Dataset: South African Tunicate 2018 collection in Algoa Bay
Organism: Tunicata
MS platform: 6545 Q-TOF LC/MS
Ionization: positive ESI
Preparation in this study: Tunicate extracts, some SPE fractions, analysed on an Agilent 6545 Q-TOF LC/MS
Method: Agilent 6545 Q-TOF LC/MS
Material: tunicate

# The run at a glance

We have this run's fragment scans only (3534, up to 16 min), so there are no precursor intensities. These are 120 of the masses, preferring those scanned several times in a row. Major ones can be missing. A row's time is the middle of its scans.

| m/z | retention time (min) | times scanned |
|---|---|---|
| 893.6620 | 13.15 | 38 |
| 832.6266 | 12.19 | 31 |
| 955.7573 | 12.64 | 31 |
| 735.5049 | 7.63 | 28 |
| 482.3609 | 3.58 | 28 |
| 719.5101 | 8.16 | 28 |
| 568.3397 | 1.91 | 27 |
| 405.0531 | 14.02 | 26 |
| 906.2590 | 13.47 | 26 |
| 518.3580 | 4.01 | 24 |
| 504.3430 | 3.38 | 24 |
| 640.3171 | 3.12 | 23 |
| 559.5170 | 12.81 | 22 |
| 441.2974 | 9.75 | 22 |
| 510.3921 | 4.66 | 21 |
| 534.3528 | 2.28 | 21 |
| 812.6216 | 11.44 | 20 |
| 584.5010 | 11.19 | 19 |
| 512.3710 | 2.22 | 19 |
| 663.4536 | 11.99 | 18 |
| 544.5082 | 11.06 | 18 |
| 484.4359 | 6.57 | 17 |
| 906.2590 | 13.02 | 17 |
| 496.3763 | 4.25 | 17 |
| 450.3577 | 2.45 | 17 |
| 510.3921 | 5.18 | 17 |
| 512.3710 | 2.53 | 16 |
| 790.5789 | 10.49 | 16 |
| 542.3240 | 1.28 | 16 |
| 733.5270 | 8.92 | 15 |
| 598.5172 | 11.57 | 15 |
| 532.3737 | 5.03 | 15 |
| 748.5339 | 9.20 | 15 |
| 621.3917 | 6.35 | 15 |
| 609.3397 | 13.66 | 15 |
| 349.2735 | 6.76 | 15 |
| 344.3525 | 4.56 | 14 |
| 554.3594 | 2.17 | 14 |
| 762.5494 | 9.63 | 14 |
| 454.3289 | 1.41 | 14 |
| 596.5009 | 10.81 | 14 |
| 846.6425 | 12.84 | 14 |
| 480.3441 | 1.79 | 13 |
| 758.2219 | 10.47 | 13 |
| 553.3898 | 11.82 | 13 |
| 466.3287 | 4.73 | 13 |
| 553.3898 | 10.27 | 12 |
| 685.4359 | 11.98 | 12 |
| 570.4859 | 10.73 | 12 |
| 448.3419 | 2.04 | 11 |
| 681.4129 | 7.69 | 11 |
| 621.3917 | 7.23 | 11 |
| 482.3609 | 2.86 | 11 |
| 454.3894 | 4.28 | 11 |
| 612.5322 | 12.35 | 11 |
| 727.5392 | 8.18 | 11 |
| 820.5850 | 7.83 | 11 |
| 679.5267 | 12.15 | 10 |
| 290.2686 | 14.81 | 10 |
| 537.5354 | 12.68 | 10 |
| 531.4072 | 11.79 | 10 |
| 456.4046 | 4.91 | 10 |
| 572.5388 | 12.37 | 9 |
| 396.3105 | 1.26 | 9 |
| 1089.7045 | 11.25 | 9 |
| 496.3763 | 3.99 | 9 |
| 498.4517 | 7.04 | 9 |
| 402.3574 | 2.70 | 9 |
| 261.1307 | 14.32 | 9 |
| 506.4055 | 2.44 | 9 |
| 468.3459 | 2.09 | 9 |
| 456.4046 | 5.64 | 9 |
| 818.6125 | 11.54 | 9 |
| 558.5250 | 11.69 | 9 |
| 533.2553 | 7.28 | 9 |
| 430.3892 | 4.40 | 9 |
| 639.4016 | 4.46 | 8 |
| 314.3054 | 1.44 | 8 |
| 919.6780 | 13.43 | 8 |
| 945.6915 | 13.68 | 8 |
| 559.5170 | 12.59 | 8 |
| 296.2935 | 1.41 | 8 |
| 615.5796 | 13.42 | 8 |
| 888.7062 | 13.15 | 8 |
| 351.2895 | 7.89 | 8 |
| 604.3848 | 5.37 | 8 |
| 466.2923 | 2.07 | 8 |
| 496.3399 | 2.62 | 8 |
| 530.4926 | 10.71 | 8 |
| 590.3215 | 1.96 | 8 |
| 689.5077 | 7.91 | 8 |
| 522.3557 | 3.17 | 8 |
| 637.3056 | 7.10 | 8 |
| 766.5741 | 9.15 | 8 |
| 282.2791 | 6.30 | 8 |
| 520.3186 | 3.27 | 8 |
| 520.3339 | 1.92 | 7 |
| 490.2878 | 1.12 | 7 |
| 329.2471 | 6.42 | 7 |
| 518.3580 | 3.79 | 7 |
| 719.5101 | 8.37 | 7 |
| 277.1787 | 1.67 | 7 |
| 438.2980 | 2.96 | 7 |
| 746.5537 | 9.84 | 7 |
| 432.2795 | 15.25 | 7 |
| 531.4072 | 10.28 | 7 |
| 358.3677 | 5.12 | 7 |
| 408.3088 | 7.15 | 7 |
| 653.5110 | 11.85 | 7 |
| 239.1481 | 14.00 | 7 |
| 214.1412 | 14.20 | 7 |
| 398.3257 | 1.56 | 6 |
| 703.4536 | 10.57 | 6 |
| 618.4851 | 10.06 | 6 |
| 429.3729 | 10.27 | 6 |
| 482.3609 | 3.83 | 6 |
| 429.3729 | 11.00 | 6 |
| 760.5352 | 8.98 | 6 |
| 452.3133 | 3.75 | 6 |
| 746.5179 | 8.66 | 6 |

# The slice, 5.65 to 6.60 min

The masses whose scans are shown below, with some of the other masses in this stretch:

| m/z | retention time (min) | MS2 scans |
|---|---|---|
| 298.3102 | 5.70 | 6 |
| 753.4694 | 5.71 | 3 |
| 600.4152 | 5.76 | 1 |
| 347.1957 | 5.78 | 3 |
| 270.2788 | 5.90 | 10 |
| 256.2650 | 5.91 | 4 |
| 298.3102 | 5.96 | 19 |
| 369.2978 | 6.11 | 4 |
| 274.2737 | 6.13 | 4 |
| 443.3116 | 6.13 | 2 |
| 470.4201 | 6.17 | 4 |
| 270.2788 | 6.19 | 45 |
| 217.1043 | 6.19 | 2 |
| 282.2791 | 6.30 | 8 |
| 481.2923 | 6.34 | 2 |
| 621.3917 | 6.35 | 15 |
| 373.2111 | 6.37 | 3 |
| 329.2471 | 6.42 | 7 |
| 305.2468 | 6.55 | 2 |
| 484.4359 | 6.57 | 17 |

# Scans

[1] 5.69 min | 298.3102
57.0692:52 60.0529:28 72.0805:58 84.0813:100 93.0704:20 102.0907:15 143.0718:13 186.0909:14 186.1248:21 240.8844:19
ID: The ion is C19H40NO+. Estimated probability 0.97.
Fragment ions: 57.0692 = C4H9+; 72.0805 = C4H10N+; 84.0813 = C5H10N+; 93.0704 = C7H9+; 102.0907 = C5H12NO+

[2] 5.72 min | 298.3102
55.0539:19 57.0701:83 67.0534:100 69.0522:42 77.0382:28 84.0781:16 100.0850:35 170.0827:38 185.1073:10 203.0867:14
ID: The ion is C19H40NO+. Estimated probability 0.95.
Fragment ions: 55.0539 = C4H7+; 57.0701 = C4H9+; 67.0534 = C5H7+

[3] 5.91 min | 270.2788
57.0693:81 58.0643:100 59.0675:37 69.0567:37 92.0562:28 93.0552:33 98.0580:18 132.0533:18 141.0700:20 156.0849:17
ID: Ion formula probably C17H36NO+. Estimated probability 0.55.
Fragment ions: 57.0693 = C4H9+; 58.0643 = C3H8N+

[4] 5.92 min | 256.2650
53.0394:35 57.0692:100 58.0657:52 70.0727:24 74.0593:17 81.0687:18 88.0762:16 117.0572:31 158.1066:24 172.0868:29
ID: Tentatively Palmitamide, CCCCCCCCCCCCCCCC(N)=O or a related isomer (C16H33NO, [M+H]+). This scan alone may not settle the call. Estimated probability 0.59.
Fragment ions: 57.0692 = C4H9+; 58.0657 = C3H8N+; 74.0593 = C3H8NO+; 81.0687 = C6H9+; 88.0762 = C4H10NO+
Candidates for C16H33NO [M+H]+, with the chance of each: 0.21 Palmitamide, CCCCCCCCCCCCCCCC(N)=O; 0.79 other

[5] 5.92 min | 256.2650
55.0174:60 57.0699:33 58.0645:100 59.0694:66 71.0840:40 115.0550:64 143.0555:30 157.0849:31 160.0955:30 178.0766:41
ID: The ion is C16H34NO+. This scan alone may not settle the call.

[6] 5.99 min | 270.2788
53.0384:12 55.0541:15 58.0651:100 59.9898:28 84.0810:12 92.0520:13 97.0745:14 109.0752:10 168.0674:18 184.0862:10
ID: The ion is C17H36NO+. This scan alone may not settle the call. Estimated probability 0.98.
Fragment ions: 53.0384 = C4H5+; 55.0541 = C4H7+; 58.0651 = C3H8N+; 84.0810 = C5H10N+

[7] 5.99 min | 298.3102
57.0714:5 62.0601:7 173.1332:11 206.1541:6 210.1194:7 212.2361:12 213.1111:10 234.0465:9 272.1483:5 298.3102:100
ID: C19H40NO+; most likely C19H39NO as [M+H]+. No structure assigned.

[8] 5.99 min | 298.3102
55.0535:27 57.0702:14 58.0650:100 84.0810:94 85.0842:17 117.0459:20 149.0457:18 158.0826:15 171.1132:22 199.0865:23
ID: C19H40NO+; most likely C19H39NO as [M+H]+. No structure assigned. Estimated probability 0.80.
Fragment ions: 55.0535 = C4H7+; 57.0702 = C4H9+; 58.0650 = C3H8N+; 84.0810 = C5H10N+

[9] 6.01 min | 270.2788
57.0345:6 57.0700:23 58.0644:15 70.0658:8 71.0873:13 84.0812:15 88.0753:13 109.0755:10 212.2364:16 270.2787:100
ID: C17H36NO+; most likely C17H35NO as [M+H]+. No structure assigned. Estimated probability 0.89.
Fragment ions: 57.0700 = C4H9+; 58.0644 = C3H8N+; 70.0658 = C4H8N+; 84.0812 = C5H10N+; 88.0753 = C4H10NO+; 212.2364 = C14H30N+ (loss of C3H6O); 270.2787 = precursor
Candidates for C17H35NO [M+H]+, with the chance of each: 0.38 4-tridecylmorpholine, CCCCCCCCCCCCCN1CCOCC1; 0.03 4-(11-methyldodecyl)morpholine, CC(C)CCCCCCCCCCN1CCOCC1; 0.03 4-(10-methyldodecyl)morpholine, CCC(C)CCCCCCCCCN1CCOCC1; 0.56 other

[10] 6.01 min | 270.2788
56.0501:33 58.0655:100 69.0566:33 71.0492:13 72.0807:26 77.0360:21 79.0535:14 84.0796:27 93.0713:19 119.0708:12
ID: Ion formula probably C17H36NO+. Estimated probability 0.68.
Fragment ions: 56.0501 = C3H6N+; 58.0655 = C3H8N+; 71.0492 = C4H7O+; 72.0807 = C4H10N+; 79.0535 = C6H7+; 84.0796 = C5H10N+

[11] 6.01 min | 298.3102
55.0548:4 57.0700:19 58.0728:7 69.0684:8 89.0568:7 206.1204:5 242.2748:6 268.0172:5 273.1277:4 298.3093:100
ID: Ion formula probably C19H40NO+.

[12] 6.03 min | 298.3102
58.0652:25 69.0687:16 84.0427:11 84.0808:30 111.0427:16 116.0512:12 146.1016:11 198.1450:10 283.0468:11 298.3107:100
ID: C19H40NO+; most likely C19H39NO as [M+H]+. No structure assigned.

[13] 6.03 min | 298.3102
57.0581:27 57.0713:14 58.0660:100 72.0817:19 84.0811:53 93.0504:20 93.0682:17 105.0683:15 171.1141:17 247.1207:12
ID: Ion formula probably C19H40NO+. This scan alone may not settle the call.

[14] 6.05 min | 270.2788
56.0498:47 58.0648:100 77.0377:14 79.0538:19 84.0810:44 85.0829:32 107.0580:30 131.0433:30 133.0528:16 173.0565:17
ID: Ion formula probably C17H36NO+. Estimated probability 0.69.
Fragment ions: 56.0498 = C3H6N+; 58.0648 = C3H8N+; 79.0538 = C6H7+; 84.0810 = C5H10N+

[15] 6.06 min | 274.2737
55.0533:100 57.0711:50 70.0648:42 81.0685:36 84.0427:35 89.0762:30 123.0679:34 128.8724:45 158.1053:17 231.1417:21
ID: Ion formula probably C16H36NO2+.

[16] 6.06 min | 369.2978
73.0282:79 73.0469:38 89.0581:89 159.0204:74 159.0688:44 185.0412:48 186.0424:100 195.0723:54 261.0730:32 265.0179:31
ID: Low-mass fragments fit 73.0282 C3H5O2+.

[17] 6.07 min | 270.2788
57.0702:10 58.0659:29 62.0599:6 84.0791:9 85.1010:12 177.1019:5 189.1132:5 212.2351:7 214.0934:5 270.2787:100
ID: Ion formula probably C17H36NO+. Estimated probability 0.55.
Fragment ions: 57.0702 = C4H9+; 58.0659 = C3H8N+; 62.0599 = C2H8NO+; 85.1010 = C6H13+; 270.2787 = precursor

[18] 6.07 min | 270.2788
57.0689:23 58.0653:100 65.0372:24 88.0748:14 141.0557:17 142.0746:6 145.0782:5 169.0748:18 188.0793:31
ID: Ion formula probably C17H36NO+. Estimated probability 0.84.
Fragment ions: 57.0689 = C4H9+; 58.0653 = C3H8N+; 88.0748 = C4H10NO+

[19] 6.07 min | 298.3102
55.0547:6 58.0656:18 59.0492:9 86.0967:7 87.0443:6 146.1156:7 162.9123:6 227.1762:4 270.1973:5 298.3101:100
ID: C19H40NO+; most likely C19H39NO as [M+H]+. No structure assigned.

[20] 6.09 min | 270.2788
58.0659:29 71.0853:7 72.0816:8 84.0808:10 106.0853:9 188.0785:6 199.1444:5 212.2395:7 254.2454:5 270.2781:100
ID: The ion is C17H36NO+. This scan alone may not settle the call.

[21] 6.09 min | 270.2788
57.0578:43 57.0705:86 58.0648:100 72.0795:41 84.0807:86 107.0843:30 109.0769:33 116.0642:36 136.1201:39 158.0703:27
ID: C17H36NO+; most likely C17H35NO as [M+H]+. No structure assigned. Estimated probability 0.75.
Fragment ions: 57.0705 = C4H9+; 58.0648 = C3H8N+; 84.0807 = C5H10N+; 107.0843 = C8H11+
Candidates for C17H35NO [M+H]+, with the chance of each: 0.30 4-tridecylmorpholine, CCCCCCCCCCCCCN1CCOCC1; 0.70 other

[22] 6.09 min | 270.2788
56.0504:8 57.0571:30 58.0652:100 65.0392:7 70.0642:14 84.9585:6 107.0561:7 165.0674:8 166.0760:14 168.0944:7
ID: C17H36NO+; most likely C17H36NO as [M]+. No structure assigned. This scan alone may not settle the call. Estimated probability 0.83.
Fragment ions: 58.0652 = C3H8N+; 65.0392 = C5H5+; 70.0642 = C4H8N+
Candidates for C17H36NO [M]+, with the chance of each: 0.24 dodecyl-[(E)-3-hydroxyprop-1-enyl]-dimethylazanium, CCCCCCCCCCCC[N+](C)(C)C=CCO; 0.09 dodecyl-dimethyl-(oxiran-2-ylmethyl)azanium, CCCCCCCCCCCC[N+](C)(C)CC1CO1; 0.03 dodecyl-dimethyl-(2-oxopropyl)azanium, CCCCCCCCCCCC[N+](C)(C)CC(C)=O; 0.64 other

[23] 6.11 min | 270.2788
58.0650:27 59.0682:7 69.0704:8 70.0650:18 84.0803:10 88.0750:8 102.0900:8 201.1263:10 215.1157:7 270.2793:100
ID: Ion formula probably C17H36NO+. Estimated probability 0.84.
Fragment ions: 58.0650 = C3H8N+; 69.0704 = C5H9+; 70.0650 = C4H8N+; 84.0803 = C5H10N+; 88.0750 = C4H10NO+; 102.0900 = C5H12NO+; 270.2793 = precursor
Candidates for C17H35NO [M+H]+, with the chance of each: 0.04 Capsi-amide, CC(=O)NCCCCCCCCCCCCC(C)C; 0.04 N,3-dimethyl-N-(oxiran-2-ylmethyl)dodecan-1-amine, CCCCCCCCCC(C)CCN(C)CC1CO1; 0.03 3-[4-(2-ethyl-3-methylhexyl)piperidin-1-yl]propan-1-ol, CCCC(C)C(CC)CC1CCN(CCCO)CC1; 0.89 other

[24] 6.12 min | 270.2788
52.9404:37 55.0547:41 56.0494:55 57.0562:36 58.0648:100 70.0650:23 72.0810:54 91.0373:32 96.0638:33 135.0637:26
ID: Ion formula probably C17H36NO+. Estimated probability 0.81.
Fragment ions: 55.0547 = C4H7+; 56.0494 = C3H6N+; 58.0648 = C3H8N+; 70.0650 = C4H8N+; 72.0810 = C4H10N+

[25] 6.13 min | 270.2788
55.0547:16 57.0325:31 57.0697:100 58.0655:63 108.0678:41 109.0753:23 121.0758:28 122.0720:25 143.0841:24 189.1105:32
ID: C17H36NO+; most likely C17H35NO as [M+H]+. No structure assigned.

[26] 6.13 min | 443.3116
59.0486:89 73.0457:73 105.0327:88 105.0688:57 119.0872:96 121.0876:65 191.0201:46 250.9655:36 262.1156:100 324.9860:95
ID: Low-mass fragments fit 105.0688 C8H9+, 59.0486 C3H7O+.

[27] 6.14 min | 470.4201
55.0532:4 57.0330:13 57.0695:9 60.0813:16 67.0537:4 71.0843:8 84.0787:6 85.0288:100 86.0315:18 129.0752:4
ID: Likely the lipid CAR 21:0 (C28H55NO4, [M+H]+). Estimated probability 0.79.
Fragment ions: 57.0330 = C3H5O+; 57.0695 = C4H9+; 60.0813 = C3H10N+; 85.0288 = C4H5O2+

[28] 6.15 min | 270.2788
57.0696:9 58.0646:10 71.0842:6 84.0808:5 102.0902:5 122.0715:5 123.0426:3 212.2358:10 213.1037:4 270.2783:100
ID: Tentatively 4-tridecylmorpholine, CCCCCCCCCCCCCN1CCOCC1 or a related isomer (C17H35NO, [M+H]+). This scan alone may not settle the call. Estimated probability 0.66.
Fragment ions: 57.0696 = C4H9+; 58.0646 = C3H8N+; 84.0808 = C5H10N+; 102.0902 = C5H12NO+; 212.2358 = C14H30N+ (loss of C3H6O); 270.2783 = precursor

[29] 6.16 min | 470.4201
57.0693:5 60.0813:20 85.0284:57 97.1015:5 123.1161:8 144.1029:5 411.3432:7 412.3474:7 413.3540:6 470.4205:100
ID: Level 3: CAR 21:0 | C28H55NO4 | [M+H]+.
Fragment ions: 57.0693 = C4H9+; 60.0813 = C3H10N+; 85.0284 = C4H5O2+; 97.1015 = C7H13+; 123.1161 = C9H15+; 470.4205 = precursor

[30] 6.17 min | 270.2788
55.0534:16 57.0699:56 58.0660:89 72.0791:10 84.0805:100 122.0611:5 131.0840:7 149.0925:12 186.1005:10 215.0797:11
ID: Tentatively 4-tridecylmorpholine, CCCCCCCCCCCCCN1CCOCC1 or a related isomer (C17H35NO, [M+H]+). This scan alone may not settle the call. Estimated probability 0.54.
Fragment ions: 55.0534 = C4H7+; 57.0699 = C4H9+; 84.0805 = C5H10N+

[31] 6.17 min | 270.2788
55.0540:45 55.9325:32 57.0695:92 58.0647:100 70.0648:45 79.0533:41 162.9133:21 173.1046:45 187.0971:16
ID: Tentatively 4-tridecylmorpholine, CCCCCCCCCCCCCN1CCOCC1 or a related isomer (C17H35NO, [M+H]+). Estimated probability 0.59.
Fragment ions: 55.0540 = C4H7+; 57.0695 = C4H9+; 58.0647 = C3H8N+; 70.0648 = C4H8N+; 79.0533 = C6H7+

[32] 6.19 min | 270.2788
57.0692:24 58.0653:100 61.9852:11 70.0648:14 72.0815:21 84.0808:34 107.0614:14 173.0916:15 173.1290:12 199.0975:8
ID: C17H36NO+; most likely C17H35NO as [M+H]+. No structure assigned. This scan alone may not settle the call. Estimated probability 0.81.
Fragment ions: 57.0692 = C4H9+; 58.0653 = C3H8N+; 70.0648 = C4H8N+; 72.0815 = C4H10N+; 84.0808 = C5H10N+

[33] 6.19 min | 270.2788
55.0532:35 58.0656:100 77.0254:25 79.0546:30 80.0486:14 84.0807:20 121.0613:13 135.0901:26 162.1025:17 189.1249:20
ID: The ion is C17H36NO+. This scan alone may not settle the call. Estimated probability 0.98.
Fragment ions: 55.0532 = C4H7+; 58.0656 = C3H8N+; 79.0546 = C6H7+; 84.0807 = C5H10N+

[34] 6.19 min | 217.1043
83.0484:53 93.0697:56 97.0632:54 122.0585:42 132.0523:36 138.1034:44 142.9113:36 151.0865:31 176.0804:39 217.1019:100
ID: Low-mass fragments fit 151.0865 C8H11N2O+, 93.0697 C7H9+.

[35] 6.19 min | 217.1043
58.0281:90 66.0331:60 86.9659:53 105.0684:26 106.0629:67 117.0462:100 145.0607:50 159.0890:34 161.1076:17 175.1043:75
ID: Low-mass fragments fit 66.0331 C4H4N+, 58.0281 C2H4NO+.

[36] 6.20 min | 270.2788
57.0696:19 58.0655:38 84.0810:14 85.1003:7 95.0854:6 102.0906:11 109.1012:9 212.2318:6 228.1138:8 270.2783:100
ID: C17H36NO+; most likely C17H35NO as [M+H]+. No structure assigned. Estimated probability 0.74.
Fragment ions: 57.0696 = C4H9+; 58.0655 = C3H8N+; 84.0810 = C5H10N+; 85.1003 = C6H13+; 95.0854 = C7H11+; 102.0906 = C5H12NO+; 109.1012 = C8H13+; 270.2783 = precursor

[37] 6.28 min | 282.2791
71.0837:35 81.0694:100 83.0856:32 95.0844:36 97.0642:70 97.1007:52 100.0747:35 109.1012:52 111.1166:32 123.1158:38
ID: The ion is C18H36NO+. Estimated probability 0.99.
Fragment ions: 81.0694 = C6H9+; 83.0856 = C6H11+; 95.0844 = C7H11+; 97.0642 = C6H9O+; 97.1007 = C7H13+; 100.0747 = C5H10NO+; 109.1012 = C8H13+; 111.1166 = C8H15+; 123.1158 = C9H15+

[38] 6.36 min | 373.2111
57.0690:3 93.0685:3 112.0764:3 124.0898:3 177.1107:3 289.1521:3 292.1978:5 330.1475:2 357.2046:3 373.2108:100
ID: Low-mass fragments fit 57.0690 C4H9+.

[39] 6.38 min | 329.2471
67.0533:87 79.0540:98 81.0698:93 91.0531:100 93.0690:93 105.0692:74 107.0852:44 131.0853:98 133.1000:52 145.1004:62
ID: The ion is C22H33O2+. Estimated probability 1.00.
Fragment ions: 67.0533 = C5H7+; 79.0540 = C6H7+; 81.0698 = C6H9+; 91.0531 = C7H7+; 93.0690 = C7H9+; 105.0692 = C8H9+; 107.0852 = C8H11+; 131.0853 = C10H11+; 133.1000 = C10H13+; 145.1004 = C11H13+

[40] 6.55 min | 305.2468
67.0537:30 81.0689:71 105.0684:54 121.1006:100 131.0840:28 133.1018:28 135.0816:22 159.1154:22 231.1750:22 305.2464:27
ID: The ion is C20H33O2+. Estimated probability 1.00.
Fragment ions: 67.0537 = C5H7+; 81.0689 = C6H9+; 121.1006 = C9H13+; 159.1154 = C12H15+; 305.2464 = precursor
Candidates for C20H32O2 [M+H]+, with the chance of each: 0.10 Drostanolone, CC1CC2(C)C(CCC3C4CCC(O)C4(C)CCC32)CC1=O; 0.90 other

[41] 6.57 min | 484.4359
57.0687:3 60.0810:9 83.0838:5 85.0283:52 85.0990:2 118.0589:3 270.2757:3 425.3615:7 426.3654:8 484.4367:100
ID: Fragments are those of a acylcarnitine. Mass fits CAR 22:0, C29H57NO4, as [M+H]+. Branching and the place of the chain on the backbone are not determined.
Fragment ions: 57.0687 = C4H9+; 60.0810 = C3H10N+; 85.0283 = C4H5O2+; 425.3615 = C26H49O4+ (loss of C3H9N); 484.4367 = precursor

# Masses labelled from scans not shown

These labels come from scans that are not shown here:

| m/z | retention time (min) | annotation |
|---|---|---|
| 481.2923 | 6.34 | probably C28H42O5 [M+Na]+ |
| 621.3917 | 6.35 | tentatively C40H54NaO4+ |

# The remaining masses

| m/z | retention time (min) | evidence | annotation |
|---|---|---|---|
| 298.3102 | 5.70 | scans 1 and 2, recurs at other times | C19H40NO+ (perhaps background, or a peak's tail) |
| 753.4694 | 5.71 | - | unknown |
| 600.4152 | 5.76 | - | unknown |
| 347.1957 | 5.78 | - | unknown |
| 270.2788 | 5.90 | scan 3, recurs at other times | tentatively C17H36NO+ (perhaps background, or a peak's tail) |
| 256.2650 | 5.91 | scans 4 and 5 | tentatively Palmitamide or an isomer, C16H33NO [M+H]+, usually a lab contaminant |
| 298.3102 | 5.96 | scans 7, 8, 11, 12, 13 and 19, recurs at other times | probably C19H39NO [M+H]+ (perhaps background, or a peak's tail) |
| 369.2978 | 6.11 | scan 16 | unknown |
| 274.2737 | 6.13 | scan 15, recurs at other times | tentatively C16H36NO2+ (perhaps background, or a peak's tail) |
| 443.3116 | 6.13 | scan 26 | unknown |
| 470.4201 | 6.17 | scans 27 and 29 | likely CAR 21:0, C28H55NO4 [M+H]+ |
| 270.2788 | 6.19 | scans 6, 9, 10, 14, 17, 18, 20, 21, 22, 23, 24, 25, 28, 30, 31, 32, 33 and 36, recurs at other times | tentatively 4-tridecylmorpholine or an isomer, C17H35NO [M+H]+, usually a lab contaminant (perhaps background, or a peak's tail) |
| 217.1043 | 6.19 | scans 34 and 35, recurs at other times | unknown (perhaps background, or a peak's tail) |
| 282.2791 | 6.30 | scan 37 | C18H36NO+ |
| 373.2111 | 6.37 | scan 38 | unknown |
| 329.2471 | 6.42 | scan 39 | C22H33O2+ |
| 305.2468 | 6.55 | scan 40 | C20H33O2+ |
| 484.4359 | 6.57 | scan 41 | CAR 22:0, C29H57NO4 [M+H]+ |